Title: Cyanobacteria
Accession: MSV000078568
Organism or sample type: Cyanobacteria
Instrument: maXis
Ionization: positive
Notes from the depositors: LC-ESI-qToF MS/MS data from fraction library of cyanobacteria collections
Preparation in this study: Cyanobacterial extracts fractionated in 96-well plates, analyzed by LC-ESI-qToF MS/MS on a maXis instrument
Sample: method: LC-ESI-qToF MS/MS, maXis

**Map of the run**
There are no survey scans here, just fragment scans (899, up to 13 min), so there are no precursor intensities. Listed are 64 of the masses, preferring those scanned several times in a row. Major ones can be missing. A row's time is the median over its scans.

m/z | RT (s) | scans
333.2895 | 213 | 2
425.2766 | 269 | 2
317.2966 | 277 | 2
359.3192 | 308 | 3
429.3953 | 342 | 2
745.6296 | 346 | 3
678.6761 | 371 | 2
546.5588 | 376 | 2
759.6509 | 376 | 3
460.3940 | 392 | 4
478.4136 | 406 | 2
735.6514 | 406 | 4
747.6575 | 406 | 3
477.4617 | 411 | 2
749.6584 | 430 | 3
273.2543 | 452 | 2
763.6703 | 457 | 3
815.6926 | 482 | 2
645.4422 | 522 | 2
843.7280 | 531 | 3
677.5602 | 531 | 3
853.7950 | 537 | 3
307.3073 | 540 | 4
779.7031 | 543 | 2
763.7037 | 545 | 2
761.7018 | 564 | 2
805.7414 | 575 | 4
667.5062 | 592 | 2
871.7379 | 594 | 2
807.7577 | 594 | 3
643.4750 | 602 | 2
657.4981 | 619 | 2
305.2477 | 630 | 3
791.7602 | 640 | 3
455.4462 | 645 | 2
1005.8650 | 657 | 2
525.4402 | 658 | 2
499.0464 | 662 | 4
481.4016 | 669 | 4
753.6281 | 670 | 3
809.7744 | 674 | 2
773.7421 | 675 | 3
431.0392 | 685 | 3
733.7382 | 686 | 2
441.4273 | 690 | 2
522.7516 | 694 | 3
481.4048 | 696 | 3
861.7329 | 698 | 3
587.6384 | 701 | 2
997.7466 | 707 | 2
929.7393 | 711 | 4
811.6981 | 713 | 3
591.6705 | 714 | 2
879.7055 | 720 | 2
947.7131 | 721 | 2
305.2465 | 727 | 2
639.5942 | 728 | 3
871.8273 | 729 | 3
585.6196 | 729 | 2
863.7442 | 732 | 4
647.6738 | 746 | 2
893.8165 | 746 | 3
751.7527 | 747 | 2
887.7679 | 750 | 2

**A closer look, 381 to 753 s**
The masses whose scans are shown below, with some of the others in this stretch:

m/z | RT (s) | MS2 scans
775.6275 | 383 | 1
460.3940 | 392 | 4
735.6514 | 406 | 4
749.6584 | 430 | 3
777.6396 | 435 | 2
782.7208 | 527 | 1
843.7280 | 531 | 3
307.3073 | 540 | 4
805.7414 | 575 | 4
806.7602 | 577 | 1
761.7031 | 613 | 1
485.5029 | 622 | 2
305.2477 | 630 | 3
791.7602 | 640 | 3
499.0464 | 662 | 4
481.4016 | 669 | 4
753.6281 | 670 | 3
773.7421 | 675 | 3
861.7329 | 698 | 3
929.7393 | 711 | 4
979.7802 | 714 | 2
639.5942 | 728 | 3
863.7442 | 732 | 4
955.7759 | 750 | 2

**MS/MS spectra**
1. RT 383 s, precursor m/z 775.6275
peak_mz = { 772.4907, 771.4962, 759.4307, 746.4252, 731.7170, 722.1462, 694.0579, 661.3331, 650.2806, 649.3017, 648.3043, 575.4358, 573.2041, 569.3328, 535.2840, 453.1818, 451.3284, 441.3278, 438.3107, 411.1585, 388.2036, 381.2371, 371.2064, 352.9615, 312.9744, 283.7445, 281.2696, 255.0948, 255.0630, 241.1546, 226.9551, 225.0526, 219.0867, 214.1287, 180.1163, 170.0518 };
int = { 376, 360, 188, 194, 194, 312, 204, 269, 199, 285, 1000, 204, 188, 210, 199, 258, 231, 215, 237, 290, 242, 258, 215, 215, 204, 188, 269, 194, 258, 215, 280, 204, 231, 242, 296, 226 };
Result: Best ion formula, uncertain: C42H88NaO10+. Another ion of the same compound would help confirm this.

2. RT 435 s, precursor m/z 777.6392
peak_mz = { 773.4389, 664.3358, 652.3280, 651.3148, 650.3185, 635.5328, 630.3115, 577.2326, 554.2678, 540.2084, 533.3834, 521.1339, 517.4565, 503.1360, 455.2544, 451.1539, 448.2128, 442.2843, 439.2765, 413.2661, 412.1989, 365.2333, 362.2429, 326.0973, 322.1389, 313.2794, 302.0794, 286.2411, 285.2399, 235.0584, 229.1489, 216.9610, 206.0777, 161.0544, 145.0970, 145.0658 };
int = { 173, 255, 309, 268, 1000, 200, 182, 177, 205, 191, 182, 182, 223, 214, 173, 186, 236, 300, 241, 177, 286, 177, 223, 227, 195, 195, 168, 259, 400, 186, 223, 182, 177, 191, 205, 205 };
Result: Best ion formula, uncertain: C51H85O5+.

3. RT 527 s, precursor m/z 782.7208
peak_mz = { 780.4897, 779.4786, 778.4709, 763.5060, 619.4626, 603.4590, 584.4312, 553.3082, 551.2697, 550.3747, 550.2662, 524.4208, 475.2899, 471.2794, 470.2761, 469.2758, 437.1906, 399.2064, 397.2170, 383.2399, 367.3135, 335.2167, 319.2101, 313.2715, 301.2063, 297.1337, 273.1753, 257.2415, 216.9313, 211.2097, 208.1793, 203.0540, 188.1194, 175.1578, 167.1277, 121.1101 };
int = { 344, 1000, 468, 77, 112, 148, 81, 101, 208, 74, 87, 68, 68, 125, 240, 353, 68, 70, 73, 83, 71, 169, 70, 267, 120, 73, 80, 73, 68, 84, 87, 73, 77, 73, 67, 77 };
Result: Best ion formula, uncertain: C48H96NO6+.

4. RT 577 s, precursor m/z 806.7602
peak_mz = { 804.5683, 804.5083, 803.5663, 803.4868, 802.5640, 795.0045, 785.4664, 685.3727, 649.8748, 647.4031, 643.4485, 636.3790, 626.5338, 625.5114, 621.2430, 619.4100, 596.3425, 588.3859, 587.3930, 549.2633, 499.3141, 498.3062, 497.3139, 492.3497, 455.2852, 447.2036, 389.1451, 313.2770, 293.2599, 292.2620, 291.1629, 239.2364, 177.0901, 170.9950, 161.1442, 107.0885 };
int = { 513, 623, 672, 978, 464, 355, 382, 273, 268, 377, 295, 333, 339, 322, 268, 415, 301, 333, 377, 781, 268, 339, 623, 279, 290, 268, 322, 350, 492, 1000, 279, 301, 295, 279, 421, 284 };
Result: Best ion formula, uncertain: C51H100NO5+. Much of the strong signal is not assigned to this ion.

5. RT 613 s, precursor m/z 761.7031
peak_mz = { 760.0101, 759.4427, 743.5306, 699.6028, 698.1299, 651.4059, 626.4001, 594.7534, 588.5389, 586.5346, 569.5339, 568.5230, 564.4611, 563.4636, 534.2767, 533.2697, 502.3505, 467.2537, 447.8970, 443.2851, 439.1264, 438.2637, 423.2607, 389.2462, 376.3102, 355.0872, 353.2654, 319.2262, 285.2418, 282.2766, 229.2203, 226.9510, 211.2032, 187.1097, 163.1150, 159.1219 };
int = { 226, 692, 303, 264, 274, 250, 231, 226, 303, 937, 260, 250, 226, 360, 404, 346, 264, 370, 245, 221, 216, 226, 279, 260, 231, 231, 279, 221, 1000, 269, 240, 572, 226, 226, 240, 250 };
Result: Best ion formula, uncertain: C49H93O5+.

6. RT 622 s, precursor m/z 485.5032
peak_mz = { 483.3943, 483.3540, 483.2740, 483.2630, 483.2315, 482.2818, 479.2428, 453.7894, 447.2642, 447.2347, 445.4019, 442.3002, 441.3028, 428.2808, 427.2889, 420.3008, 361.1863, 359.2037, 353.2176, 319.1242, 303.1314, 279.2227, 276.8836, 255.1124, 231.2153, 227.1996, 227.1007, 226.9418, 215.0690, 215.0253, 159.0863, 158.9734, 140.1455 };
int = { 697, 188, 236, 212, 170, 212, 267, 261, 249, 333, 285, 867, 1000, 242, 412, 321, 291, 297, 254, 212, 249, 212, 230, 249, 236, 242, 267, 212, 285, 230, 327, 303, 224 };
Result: Best ion formula, uncertain: C33H66Na+. Another ion of the same compound would help confirm this.

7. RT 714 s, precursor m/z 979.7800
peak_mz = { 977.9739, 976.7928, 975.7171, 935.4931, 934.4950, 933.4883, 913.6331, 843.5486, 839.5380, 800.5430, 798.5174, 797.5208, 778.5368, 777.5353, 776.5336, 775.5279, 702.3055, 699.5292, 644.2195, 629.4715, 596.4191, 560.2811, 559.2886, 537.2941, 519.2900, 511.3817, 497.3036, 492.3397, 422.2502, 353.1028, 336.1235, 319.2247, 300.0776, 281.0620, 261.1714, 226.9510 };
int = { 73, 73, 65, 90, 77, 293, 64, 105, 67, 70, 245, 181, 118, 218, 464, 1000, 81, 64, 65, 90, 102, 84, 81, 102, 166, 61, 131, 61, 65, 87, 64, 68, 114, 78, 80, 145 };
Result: Best ion formula, uncertain: C63H104NaO6+. Another ion of the same compound would help confirm this. Much of the strong signal is not assigned to this ion.

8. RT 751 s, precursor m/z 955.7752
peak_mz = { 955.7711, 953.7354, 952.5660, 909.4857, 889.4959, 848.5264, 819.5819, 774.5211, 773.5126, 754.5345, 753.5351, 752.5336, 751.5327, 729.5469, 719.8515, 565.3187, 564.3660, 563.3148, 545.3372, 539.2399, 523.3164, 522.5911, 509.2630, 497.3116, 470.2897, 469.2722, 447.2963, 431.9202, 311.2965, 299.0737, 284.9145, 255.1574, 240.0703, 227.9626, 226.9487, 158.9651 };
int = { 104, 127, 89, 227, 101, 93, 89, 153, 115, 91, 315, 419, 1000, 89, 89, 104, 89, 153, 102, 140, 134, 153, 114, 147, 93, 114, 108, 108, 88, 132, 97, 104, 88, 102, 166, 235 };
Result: Best ion formula, uncertain: C63H103O6+. Much of the strong signal is not assigned to this ion.

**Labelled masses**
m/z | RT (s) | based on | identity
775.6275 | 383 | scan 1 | tentatively C42H88NaO10+
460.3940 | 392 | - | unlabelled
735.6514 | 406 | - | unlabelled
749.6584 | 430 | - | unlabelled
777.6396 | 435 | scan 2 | tentatively C51H85O5+
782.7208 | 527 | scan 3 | tentatively C48H96NO6+
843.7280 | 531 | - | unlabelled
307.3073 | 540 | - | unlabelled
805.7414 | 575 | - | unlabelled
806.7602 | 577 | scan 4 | tentatively C51H100NO5+ (the spectrum may be mixed)
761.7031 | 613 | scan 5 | tentatively C49H93O5+
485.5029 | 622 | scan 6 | tentatively C33H66Na+
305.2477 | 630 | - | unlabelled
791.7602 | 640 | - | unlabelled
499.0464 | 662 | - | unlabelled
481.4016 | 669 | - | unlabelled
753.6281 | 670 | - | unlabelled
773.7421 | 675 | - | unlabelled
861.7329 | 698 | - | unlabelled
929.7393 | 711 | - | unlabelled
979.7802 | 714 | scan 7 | tentatively C63H104NaO6+ (the spectrum may be mixed)
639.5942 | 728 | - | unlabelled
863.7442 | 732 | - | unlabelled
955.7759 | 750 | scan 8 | tentatively C63H103O6+ (the spectrum may be mixed)